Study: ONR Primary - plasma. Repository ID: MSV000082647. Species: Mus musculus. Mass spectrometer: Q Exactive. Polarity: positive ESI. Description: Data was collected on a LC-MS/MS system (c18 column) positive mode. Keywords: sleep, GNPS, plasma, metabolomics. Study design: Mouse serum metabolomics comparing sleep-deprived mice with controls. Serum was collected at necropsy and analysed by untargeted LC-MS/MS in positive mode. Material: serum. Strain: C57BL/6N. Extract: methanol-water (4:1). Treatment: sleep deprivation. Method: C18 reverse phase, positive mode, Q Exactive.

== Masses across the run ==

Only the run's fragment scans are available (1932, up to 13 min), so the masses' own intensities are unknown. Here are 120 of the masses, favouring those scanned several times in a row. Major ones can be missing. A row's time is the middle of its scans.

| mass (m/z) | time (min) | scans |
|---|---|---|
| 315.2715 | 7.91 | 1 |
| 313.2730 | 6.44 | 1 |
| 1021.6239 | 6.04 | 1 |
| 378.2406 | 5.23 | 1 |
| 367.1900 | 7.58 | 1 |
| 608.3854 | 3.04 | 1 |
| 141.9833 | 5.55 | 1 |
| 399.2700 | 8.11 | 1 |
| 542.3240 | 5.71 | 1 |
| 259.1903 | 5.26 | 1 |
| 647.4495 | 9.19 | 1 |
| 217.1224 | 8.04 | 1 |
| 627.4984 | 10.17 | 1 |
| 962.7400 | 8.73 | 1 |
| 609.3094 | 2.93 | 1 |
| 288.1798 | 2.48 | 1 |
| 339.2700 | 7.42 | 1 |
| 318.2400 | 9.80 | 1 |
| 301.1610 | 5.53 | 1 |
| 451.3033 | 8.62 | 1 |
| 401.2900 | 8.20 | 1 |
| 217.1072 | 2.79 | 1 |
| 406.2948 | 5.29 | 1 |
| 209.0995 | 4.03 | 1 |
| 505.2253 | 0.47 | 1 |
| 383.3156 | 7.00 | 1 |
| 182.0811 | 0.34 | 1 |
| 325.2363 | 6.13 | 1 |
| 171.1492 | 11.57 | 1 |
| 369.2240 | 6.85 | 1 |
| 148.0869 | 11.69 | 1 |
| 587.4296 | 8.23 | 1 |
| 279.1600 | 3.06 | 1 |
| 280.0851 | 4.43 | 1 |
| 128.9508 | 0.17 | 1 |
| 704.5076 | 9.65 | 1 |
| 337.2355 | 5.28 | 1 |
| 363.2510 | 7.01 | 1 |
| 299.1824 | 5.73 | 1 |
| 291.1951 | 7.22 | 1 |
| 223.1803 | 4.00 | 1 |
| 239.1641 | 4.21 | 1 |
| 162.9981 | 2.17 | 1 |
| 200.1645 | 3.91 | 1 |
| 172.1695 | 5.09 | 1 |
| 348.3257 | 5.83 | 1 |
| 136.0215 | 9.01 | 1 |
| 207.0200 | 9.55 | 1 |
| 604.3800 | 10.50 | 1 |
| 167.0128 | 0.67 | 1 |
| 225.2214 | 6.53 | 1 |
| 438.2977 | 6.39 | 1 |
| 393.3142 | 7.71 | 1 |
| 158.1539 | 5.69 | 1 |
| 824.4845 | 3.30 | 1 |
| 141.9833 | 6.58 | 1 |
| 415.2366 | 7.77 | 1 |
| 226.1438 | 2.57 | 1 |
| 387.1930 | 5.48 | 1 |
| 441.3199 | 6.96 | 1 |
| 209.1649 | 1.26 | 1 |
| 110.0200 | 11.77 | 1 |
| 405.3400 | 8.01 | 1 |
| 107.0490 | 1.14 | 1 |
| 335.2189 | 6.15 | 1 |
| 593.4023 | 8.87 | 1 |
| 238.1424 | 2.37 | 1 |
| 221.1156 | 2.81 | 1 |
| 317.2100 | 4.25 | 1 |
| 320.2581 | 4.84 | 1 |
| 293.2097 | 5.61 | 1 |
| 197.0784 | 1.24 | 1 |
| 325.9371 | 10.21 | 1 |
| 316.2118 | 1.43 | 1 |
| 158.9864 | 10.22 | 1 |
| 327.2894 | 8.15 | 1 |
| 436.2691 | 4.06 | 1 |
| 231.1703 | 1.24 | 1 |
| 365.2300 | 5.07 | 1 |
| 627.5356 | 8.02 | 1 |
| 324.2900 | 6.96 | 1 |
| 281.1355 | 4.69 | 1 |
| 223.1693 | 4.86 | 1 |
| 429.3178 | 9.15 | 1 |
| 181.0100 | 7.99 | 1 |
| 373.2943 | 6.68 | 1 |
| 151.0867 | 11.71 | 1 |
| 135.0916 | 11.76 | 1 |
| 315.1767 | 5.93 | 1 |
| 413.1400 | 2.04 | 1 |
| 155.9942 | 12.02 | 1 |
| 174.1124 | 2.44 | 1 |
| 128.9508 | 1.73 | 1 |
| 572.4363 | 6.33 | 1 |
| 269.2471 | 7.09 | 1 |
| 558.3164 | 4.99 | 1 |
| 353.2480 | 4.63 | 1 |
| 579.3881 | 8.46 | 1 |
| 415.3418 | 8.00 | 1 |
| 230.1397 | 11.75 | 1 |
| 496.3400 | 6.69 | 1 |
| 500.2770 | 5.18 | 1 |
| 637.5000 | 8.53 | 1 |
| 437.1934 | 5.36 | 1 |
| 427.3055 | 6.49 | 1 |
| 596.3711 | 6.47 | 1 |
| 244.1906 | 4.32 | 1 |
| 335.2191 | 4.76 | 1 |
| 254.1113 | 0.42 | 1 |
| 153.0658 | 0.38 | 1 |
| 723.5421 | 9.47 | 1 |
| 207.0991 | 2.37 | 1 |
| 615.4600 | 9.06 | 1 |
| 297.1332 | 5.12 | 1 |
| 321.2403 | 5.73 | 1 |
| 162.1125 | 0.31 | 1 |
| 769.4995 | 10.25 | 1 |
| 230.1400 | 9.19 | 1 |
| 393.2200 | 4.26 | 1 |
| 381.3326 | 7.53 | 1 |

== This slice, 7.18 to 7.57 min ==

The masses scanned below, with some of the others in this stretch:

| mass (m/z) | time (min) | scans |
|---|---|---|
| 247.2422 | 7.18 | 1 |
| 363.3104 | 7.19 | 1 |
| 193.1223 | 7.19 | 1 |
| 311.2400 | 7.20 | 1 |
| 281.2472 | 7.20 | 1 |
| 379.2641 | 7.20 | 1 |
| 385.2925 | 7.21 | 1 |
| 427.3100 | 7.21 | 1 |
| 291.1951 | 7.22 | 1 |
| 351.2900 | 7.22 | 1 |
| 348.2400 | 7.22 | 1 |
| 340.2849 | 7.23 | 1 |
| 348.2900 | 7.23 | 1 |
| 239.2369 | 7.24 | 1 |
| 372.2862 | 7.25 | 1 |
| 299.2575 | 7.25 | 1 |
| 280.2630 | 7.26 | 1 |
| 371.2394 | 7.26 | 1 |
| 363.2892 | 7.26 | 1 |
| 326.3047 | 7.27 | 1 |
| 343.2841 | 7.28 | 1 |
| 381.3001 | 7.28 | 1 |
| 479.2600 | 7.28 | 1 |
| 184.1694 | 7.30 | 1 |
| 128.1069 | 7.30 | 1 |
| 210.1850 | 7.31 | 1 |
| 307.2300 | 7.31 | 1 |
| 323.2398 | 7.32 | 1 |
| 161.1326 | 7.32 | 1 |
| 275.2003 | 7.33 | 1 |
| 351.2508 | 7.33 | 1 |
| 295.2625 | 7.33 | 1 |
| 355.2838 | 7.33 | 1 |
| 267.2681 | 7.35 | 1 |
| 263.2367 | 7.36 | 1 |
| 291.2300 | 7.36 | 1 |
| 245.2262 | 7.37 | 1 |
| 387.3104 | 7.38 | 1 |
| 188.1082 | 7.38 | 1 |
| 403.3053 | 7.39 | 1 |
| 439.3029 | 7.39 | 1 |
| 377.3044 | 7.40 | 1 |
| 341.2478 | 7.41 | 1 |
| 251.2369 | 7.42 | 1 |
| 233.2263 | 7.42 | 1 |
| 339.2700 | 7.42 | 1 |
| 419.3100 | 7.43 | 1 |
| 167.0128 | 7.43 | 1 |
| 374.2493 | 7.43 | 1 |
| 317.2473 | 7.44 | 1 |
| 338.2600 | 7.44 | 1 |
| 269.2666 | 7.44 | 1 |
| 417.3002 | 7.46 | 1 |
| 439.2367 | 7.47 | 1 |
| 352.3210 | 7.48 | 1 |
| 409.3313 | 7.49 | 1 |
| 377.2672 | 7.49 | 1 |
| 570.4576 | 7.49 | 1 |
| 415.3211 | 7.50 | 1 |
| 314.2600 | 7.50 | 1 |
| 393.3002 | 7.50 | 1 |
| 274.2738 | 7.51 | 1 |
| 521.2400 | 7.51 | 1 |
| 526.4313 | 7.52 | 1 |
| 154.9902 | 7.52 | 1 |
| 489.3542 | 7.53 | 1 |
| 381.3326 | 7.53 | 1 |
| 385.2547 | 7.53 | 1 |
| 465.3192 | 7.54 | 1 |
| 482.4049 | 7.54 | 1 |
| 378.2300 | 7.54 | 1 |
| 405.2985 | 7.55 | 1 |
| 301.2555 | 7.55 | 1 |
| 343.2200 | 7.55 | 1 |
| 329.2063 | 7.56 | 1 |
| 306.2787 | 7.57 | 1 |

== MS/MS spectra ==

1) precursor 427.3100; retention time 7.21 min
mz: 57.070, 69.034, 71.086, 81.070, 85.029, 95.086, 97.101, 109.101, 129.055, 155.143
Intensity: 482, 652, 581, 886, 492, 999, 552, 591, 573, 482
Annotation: Fragments with one fitting formula: 155.143 C10H19O+, 129.055 C6H9O3+, 109.101 C8H13+, 97.101 C7H13+, 95.086 C7H11+, 85.029 C4H5O2+, 81.070 C6H9+, 71.086 C5H11+, 69.034 C4H5O+, 57.070 C4H9+.

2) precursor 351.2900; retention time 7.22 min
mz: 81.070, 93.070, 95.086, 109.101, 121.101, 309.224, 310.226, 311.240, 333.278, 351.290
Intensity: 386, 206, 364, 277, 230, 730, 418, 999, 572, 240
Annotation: Composition C22H39O3+; not identified further. This scan alone may not settle the call.
Peak formulas, by exact mass: m/z 81.070 C6H9+ | m/z 93.070 C7H9+ | m/z 95.086 C7H11+ | m/z 109.101 C8H13+ | m/z 121.101 C9H13+ | m/z 333.278 C22H37O2+ (loss of H2O) | m/z 351.290 C22H39O3+ (precursor)

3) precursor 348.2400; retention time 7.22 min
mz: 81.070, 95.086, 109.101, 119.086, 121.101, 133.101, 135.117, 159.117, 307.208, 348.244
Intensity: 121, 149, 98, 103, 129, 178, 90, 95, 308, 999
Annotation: Fragments with one fitting formula: 159.117 C12H15+, 135.117 C10H15+, 133.101 C10H13+, 121.101 C9H13+, 119.086 C9H11+, 109.101 C8H13+, 95.086 C7H11+, 81.070 C6H9+.

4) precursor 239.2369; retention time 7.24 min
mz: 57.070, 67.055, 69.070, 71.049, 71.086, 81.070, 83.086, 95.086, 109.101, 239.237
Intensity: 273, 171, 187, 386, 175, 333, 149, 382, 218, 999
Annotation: Composition C16H31O+; not identified further. Likely class: Fatty Acyls.
Peak formulas, by exact mass: m/z 57.070 C4H9+ (loss of C12H22O) | m/z 67.055 C5H7+ (loss of C11H24O) | m/z 69.070 C5H9+ (loss of C11H22O) | m/z 71.049 C4H7O+ (loss of C12H24) | m/z 71.086 C5H11+ (loss of C11H20O) | m/z 81.070 C6H9+ (loss of C10H22O) | m/z 83.086 C6H11+ (loss of C10H20O) | m/z 95.086 C7H11+ (loss of C9H20O) | m/z 109.101 C8H13+ (loss of C8H18O) | m/z 239.237 C16H31O+ (precursor)

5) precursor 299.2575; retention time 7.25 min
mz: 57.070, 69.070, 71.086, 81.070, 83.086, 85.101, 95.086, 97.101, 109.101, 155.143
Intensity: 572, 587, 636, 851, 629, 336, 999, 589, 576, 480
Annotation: Composition C18H35O3+; not identified further. Likely class: Fatty Acyls.
Peak formulas, by exact mass: m/z 57.070 C4H9+ | m/z 69.070 C5H9+ | m/z 71.086 C5H11+ | m/z 81.070 C6H9+ | m/z 83.086 C6H11+ | m/z 85.101 C6H13+ | m/z 95.086 C7H11+ | m/z 97.101 C7H13+ | m/z 109.101 C8H13+ (loss of C10H22O3) | m/z 155.143 C10H19O+ (loss of C8H16O2)

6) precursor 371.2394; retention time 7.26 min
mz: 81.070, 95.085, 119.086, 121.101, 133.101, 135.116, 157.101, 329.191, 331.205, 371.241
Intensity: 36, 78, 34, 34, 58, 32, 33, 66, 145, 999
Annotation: Fragments with one fitting formula: 157.101 C12H13+, 133.101 C10H13+, 121.101 C9H13+, 119.086 C9H11+, 95.085 C7H11+, 81.070 C6H9+.

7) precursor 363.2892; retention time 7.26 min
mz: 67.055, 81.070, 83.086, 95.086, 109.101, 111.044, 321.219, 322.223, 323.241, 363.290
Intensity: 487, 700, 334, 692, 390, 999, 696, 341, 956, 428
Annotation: Composition C23H39O3+; not identified further.
Peak formulas, by exact mass: m/z 67.055 C5H7+ | m/z 81.070 C6H9+ | m/z 83.086 C6H11+ | m/z 95.086 C7H11+ | m/z 109.101 C8H13+ | m/z 111.044 C6H7O2+ | m/z 363.290 C23H39O3+ (precursor)

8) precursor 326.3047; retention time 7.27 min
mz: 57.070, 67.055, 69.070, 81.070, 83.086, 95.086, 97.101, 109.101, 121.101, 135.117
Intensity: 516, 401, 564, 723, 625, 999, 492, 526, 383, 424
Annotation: Composition C20H40NO2+; not identified further.
Peak formulas, by exact mass: m/z 57.070 C4H9+ | m/z 67.055 C5H7+ | m/z 69.070 C5H9+ | m/z 81.070 C6H9+ | m/z 83.086 C6H11+ | m/z 95.086 C7H11+ | m/z 97.101 C7H13+ | m/z 109.101 C8H13+ | m/z 121.101 C9H13+ | m/z 135.117 C10H15+

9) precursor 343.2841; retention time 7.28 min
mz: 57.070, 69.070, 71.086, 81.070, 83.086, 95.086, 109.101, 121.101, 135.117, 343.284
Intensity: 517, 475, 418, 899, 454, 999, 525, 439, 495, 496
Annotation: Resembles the [M+H]+ spectrum of 16-hydroxypalmitic acid (O=C(O)CCCCCCCCCCCCCCCO, m/z 273.2424); the precursor differs by +C4H6O. (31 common, 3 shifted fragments) So [M+H]+ of C20H38O4. The formula is firmer than the structure.
Peak formulas, by exact mass: m/z 57.070 C4H9+ | m/z 69.070 C5H9+ | m/z 71.086 C5H11+ | m/z 81.070 C6H9+ | m/z 83.086 C6H11+ | m/z 95.086 C7H11+ | m/z 109.101 C8H13+ | m/z 121.101 C9H13+ | m/z 135.117 C10H15+ | m/z 343.284 C20H39O4+ (precursor)

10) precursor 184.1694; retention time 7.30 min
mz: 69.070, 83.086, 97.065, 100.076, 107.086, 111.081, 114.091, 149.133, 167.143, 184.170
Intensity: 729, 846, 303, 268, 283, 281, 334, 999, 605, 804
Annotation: Composition C11H22NO+; not identified further.
Peak formulas, by exact mass: m/z 69.070 C5H9+ (loss of C6H13NO) | m/z 83.086 C6H11+ (loss of C5H11NO) | m/z 97.065 C6H9O+ (loss of C5H13N) | m/z 100.076 C5H10NO+ (loss of C6H12) | m/z 107.086 C8H11+ | m/z 111.081 C7H11O+ (loss of C4H11N) | m/z 114.091 C6H12NO+ (loss of C5H10) | m/z 149.133 C11H17+ (loss of H2O + NH3) | m/z 167.143 C11H19O+ (loss of NH3) | m/z 184.170 C11H22NO+ (precursor)
Candidates for C11H23NO2 [M+H-H2O]+, with the chance of each: 3-hydroxyundecanamide, CCCCCCCCC(O)CC(N)=O, p=23% | not listed, p=77%

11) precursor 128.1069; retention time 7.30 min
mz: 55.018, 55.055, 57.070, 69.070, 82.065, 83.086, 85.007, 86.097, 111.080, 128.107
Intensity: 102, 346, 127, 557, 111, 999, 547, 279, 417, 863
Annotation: Composition C7H14NO+; not identified further.
Peak formulas, by exact mass: m/z 55.018 C3H3O+ (loss of C4H11N) | m/z 55.055 C4H7+ (loss of C3H7NO) | m/z 57.070 C4H9+ (loss of C3H5NO) | m/z 69.070 C5H9+ (loss of C2H5NO) | m/z 82.065 C5H8N+ (loss of C2H6O) | m/z 83.086 C6H11+ (loss of CH3NO) | m/z 86.097 C5H12N+ (loss of C2H2O) | m/z 111.080 C7H11O+ (loss of NH3) | m/z 128.107 C7H14NO+ (precursor)

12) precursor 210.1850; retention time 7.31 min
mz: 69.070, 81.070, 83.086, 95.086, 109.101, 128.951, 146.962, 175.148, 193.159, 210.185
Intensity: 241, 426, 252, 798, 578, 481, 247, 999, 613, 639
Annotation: Composition C13H24NO+; not identified further.
Peak formulas, by exact mass: m/z 69.070 C5H9+ (loss of C8H15NO) | m/z 81.070 C6H9+ (loss of C7H15NO) | m/z 83.086 C6H11+ (loss of C7H13NO) | m/z 95.086 C7H11+ (loss of C6H13NO) | m/z 109.101 C8H13+ (loss of C5H11NO) | m/z 175.148 C13H19+ (loss of H2O + NH3) | m/z 193.159 C13H21O+ (loss of NH3) | m/z 210.185 C13H24NO+ (precursor)

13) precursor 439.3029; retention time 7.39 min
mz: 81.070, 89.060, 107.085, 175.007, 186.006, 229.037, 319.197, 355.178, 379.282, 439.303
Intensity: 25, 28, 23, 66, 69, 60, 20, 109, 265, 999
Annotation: C23H44NaO6+; most likely C23H44O6 as [M+Na]+. No structure assigned.

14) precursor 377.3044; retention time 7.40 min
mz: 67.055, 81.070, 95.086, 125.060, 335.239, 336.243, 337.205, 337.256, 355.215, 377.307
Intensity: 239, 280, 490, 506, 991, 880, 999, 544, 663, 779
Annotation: Best ion formula, uncertain: C24H41O3+. Much of the strong signal is not assigned to this ion.

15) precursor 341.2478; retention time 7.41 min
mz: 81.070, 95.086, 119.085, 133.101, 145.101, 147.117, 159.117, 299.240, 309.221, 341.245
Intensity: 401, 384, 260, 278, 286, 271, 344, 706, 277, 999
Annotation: Neutral losses: CH4O to 309.221. Fragments with one fitting formula: 159.117 C12H15+, 147.117 C11H15+, 145.101 C11H13+, 133.101 C10H13+, 119.085 C9H11+, 95.086 C7H11+, 81.070 C6H9+.

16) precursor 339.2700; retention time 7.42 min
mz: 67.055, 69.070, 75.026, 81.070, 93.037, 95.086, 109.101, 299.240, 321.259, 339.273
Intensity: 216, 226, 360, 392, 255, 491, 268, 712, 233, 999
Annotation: Neutral losses: H2O to 321.259. Fragments with one fitting formula: 109.101 C8H13+, 95.086 C7H11+, 81.070 C6H9+, 69.070 C5H9+, 67.055 C5H7+.

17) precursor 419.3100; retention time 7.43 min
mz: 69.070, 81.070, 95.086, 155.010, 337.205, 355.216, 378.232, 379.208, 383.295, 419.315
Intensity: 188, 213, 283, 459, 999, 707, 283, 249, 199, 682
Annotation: Fragments with one fitting formula: 95.086 C7H11+, 81.070 C6H9+, 69.070 C5H9+.

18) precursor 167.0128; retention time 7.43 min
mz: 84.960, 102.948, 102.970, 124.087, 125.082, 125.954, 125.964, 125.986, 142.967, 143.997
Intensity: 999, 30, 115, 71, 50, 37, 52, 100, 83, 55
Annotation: Reads as inorganic or metal-containing ion.

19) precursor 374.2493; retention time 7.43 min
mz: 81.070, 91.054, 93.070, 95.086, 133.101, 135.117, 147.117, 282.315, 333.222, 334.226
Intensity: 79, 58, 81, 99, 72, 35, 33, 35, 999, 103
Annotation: Fragments with one fitting formula: 133.101 C10H13+, 95.086 C7H11+, 93.070 C7H9+, 91.054 C7H7+, 81.070 C6H9+.

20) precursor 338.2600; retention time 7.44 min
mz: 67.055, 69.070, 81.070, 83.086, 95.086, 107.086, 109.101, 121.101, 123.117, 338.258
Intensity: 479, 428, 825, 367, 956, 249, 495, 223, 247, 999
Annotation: Fragments with one fitting formula: 123.117 C9H15+, 121.101 C9H13+, 109.101 C8H13+, 107.086 C8H11+, 95.086 C7H11+, 83.086 C6H11+, 81.070 C6H9+, 69.070 C5H9+, 67.055 C5H7+.

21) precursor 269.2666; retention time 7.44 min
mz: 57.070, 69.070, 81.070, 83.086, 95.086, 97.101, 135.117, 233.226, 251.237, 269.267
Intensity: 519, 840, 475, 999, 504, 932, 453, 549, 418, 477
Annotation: Composition C17H34NO+; not identified further. The selected precursor is its M+1 isotope peak.

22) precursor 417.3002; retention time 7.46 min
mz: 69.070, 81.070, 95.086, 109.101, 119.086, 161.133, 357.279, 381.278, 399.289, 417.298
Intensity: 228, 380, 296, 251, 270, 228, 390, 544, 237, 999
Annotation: Composition C26H41O4+; not identified further.
Peak formulas, by exact mass: m/z 69.070 C5H9+ | m/z 81.070 C6H9+ | m/z 95.086 C7H11+ | m/z 109.101 C8H13+ | m/z 119.086 C9H11+ | m/z 161.133 C12H17+ | m/z 357.279 C24H37O2+ (loss of C2H4O2) | m/z 381.278 C26H37O2+ (loss of 2 H2O) | m/z 399.289 C26H39O3+ (loss of H2O) | m/z 417.298 C26H41O4+ (precursor)
Candidates for C26H42O5 [M+H-H2O]+, with the chance of each: C=CCCC=CC=CCCCCCCCCC1CCC(C2CCC(CC(=O)O)OO2)O1, p=12% | not listed, p=88%

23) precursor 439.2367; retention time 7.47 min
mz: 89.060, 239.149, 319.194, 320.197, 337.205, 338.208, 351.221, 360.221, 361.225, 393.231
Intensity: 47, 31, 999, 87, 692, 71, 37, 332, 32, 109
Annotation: Candidate ion formulas, none certain: C21H35N4O4S+ 0.36. Neutral losses: CH2O2 to 393.231.

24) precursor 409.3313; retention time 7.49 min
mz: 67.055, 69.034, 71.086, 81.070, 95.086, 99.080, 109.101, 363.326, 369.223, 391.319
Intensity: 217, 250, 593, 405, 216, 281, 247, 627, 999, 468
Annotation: Composition C25H45O4+; not identified further.
Peak formulas, by exact mass: m/z 67.055 C5H7+ | m/z 69.034 C4H5O+ | m/z 71.086 C5H11+ | m/z 81.070 C6H9+ | m/z 95.086 C7H11+ | m/z 99.080 C6H11O+ | m/z 109.101 C8H13+ | m/z 363.326 C24H43O2+ (loss of CH2O2) | m/z 391.319 C25H43O3+ (loss of H2O)

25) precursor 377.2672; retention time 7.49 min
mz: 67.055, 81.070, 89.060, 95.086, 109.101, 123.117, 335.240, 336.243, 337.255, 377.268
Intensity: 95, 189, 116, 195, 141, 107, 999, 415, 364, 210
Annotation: Best ion formula, uncertain: C21H38NaO4+. Another ion of the same compound would help confirm this. Much of the strong signal is not assigned to this ion.

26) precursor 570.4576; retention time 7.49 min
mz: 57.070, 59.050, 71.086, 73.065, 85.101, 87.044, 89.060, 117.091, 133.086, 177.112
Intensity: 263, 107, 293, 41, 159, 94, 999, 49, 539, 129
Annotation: [M+NH4]+ of C29H60O9; a weak lead is CCCCCCCCCCCCCOCCOCCOCCOCCOCCOCCOCCOCCO or something close to it. Likely class: Organooxygen compounds.
Peak formulas, by exact mass: m/z 57.070 C4H9+ | m/z 59.050 C3H7O+ | m/z 71.086 C5H11+ | m/z 73.065 C4H9O+ | m/z 85.101 C6H13+ | m/z 87.044 C4H7O2+ | m/z 89.060 C4H9O2+ | m/z 117.091 C6H13O2+ | m/z 133.086 C6H13O3+ | m/z 177.112 C8H17O4+

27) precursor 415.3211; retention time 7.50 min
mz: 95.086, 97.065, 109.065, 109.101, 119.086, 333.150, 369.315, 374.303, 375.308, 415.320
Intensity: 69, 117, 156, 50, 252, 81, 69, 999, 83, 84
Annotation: Best ion formula, uncertain: C27H43O3+. Much of the strong signal is not assigned to this ion.

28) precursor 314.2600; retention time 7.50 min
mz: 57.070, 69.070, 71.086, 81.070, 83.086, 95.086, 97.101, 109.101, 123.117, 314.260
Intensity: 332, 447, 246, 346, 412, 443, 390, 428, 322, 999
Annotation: Fragments with one fitting formula: 123.117 C9H15+, 109.101 C8H13+, 97.101 C7H13+, 95.086 C7H11+, 83.086 C6H11+, 81.070 C6H9+, 71.086 C5H11+, 69.070 C5H9+, 57.070 C4H9+.

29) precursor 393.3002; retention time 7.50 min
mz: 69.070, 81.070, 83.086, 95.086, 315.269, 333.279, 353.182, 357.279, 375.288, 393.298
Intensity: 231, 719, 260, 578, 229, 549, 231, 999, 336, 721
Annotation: Composition C24H41O4+; not identified further.
Peak formulas, by exact mass: m/z 69.070 C5H9+ | m/z 81.070 C6H9+ | m/z 83.086 C6H11+ | m/z 95.086 C7H11+ | m/z 315.269 C22H35O+ (loss of C2H6O3) | m/z 333.279 C22H37O2+ (loss of C2H4O2) | m/z 357.279 C24H37O2+ (loss of 2 H2O) | m/z 375.288 C24H39O3+ (loss of H2O) | m/z 393.298 C24H41O4+ (precursor)

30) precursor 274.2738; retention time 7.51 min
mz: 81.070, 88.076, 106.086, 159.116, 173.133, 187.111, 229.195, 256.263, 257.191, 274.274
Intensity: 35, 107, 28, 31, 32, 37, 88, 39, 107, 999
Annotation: C16H36NO2+; most likely C16H35NO2 as [M+H]+. No structure assigned.

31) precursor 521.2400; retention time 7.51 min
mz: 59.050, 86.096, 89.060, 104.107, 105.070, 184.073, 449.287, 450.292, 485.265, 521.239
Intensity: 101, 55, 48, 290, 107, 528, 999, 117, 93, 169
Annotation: Fragments with one fitting formula: 105.070 C8H9+, 104.107 C5H14NO+, 86.096 C5H12N+, 59.050 C3H7O+. Commonly read as 104.107 (choline), though other structures fit.

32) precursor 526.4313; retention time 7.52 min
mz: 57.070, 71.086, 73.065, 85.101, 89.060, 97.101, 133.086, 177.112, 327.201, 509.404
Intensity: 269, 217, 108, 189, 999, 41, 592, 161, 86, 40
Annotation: [M+NH4]+ of C27H56O8; a weak lead is CCCCCCCCCCCCCOCCOCCOCCOCCOCCOCCOCCO or something close to it. Likely class: Organooxygen compounds.
Peak formulas, by exact mass: m/z 57.070 C4H9+ | m/z 71.086 C5H11+ | m/z 73.065 C4H9O+ | m/z 85.101 C6H13+ | m/z 97.101 C7H13+ | m/z 327.201 C14H31O8+ (loss of C13H29N) | m/z 509.404 C27H57O8+ (loss of NH3)

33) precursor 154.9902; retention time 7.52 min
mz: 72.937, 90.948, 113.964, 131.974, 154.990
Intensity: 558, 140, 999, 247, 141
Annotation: Reads as inorganic or metal-containing ion.

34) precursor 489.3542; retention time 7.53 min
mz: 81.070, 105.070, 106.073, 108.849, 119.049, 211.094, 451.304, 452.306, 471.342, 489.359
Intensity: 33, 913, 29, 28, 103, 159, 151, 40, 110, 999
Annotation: Candidate ion formulas, none certain: C25H49N2O7+ 0.26; C28H50NaO5+ 0.10. Fragments with one fitting formula: 105.070 C8H9+.

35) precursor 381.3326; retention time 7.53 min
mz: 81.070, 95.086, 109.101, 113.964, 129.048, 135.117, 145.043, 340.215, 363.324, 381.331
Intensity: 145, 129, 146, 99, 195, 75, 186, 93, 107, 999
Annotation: Fragments with one fitting formula: 135.117 C10H15+, 109.101 C8H13+, 95.086 C7H11+, 81.070 C6H9+.

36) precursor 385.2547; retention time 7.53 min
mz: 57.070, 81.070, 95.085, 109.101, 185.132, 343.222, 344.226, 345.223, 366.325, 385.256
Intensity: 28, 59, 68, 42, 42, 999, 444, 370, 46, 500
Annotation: Fragments with one fitting formula: 95.085 C7H11+, 81.070 C6H9+.

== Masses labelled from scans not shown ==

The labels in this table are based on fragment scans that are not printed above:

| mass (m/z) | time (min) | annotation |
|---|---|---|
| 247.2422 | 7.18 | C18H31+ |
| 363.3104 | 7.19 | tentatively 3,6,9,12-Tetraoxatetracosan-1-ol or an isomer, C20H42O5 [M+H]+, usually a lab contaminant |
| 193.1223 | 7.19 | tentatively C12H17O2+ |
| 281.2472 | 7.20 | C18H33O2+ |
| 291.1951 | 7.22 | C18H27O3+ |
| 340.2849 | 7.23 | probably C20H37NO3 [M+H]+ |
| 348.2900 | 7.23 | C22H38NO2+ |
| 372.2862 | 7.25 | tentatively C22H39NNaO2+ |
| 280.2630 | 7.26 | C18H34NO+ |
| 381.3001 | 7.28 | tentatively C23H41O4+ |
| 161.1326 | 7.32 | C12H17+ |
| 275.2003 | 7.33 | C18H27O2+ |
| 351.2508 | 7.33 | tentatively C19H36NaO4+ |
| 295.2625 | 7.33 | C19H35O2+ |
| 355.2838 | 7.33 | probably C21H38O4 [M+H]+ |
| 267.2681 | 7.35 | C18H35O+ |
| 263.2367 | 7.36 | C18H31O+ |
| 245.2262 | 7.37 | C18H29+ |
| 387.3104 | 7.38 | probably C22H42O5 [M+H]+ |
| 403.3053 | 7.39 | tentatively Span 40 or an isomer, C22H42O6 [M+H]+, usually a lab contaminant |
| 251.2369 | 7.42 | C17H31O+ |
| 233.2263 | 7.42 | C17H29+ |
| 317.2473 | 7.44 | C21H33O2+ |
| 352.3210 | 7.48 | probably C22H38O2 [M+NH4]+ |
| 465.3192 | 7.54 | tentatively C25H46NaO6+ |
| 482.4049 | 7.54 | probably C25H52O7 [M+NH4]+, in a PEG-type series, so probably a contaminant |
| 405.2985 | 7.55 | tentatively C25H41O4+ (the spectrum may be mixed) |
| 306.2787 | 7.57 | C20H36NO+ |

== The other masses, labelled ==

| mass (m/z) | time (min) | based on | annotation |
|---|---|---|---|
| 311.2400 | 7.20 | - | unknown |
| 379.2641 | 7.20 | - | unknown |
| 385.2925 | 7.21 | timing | probably [M+Na]+ of the molecule that gives 363.3104 (tentatively 3,6,9,12-Tetraoxatetracosan-1-ol or an isomer), usually a lab contaminant |
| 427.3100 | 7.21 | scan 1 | unknown |
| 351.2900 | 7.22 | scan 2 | probably C22H39O3+ |
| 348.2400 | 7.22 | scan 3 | unknown |
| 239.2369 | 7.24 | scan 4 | C16H31O+ |
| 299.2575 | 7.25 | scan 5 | C18H35O3+ |
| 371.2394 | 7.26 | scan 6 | unknown |
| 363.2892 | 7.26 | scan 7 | C23H39O3+ |
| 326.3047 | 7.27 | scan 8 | C20H40NO2+ |
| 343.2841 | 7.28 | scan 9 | probably C20H38O4 [M+H]+ |
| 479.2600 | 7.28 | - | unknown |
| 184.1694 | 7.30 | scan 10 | C11H22NO+ |
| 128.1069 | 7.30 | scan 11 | C7H14NO+ |
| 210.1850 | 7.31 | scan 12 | C13H24NO+ |
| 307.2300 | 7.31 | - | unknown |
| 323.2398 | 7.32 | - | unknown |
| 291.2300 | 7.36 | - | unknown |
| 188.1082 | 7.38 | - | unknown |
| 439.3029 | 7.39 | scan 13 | probably C23H44O6 [M+Na]+ |
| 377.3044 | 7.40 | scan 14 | tentatively C24H41O3+ (the spectrum may be mixed) |
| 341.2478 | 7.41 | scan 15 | unknown |
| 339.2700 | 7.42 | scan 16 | unknown |
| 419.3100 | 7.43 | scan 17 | unknown |
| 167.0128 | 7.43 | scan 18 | probably an inorganic or metal-containing ion |
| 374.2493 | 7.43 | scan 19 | unknown |
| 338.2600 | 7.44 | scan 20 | unknown |
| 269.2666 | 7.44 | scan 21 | perhaps an isotope peak of C17H34NO+ |
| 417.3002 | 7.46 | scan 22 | C26H41O4+ |
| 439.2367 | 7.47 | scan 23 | unknown |
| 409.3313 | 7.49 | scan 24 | C25H45O4+ |
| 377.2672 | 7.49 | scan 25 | tentatively C21H38NaO4+ (the spectrum may be mixed) |
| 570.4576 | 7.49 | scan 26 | tentatively CCCCCCCCCCCCCOCCOCCOCCOCCOCCOCCOCCOCCO or an isomer, C29H60O9 [M+NH4]+, usually a lab contaminant |
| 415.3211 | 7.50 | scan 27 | tentatively C27H43O3+ (the spectrum may be mixed) |
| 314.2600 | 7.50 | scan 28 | unknown |
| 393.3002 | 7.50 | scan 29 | C24H41O4+ |
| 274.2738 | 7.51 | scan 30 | probably C16H35NO2 [M+H]+ |
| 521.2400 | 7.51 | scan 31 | unknown |
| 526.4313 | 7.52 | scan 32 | tentatively CCCCCCCCCCCCCOCCOCCOCCOCCOCCOCCOCCO or an isomer, C27H56O8 [M+NH4]+, usually a lab contaminant |
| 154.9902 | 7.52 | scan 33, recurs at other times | probably an inorganic or metal-containing ion (perhaps background, or a peak's tail) |
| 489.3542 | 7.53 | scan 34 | unknown |
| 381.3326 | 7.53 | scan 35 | unknown |
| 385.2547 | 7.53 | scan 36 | unknown |
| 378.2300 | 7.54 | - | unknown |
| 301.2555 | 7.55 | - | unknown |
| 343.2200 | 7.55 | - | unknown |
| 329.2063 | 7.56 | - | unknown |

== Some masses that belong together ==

- At 7.19 min, 2 masses probably come from one molecule, tentatively 3,6,9,12-Tetraoxatetracosan-1-ol or an isomer (C20H42O5), usually a lab contaminant: 363.3104 [M+H]+ and 385.2925 [M+Na]+.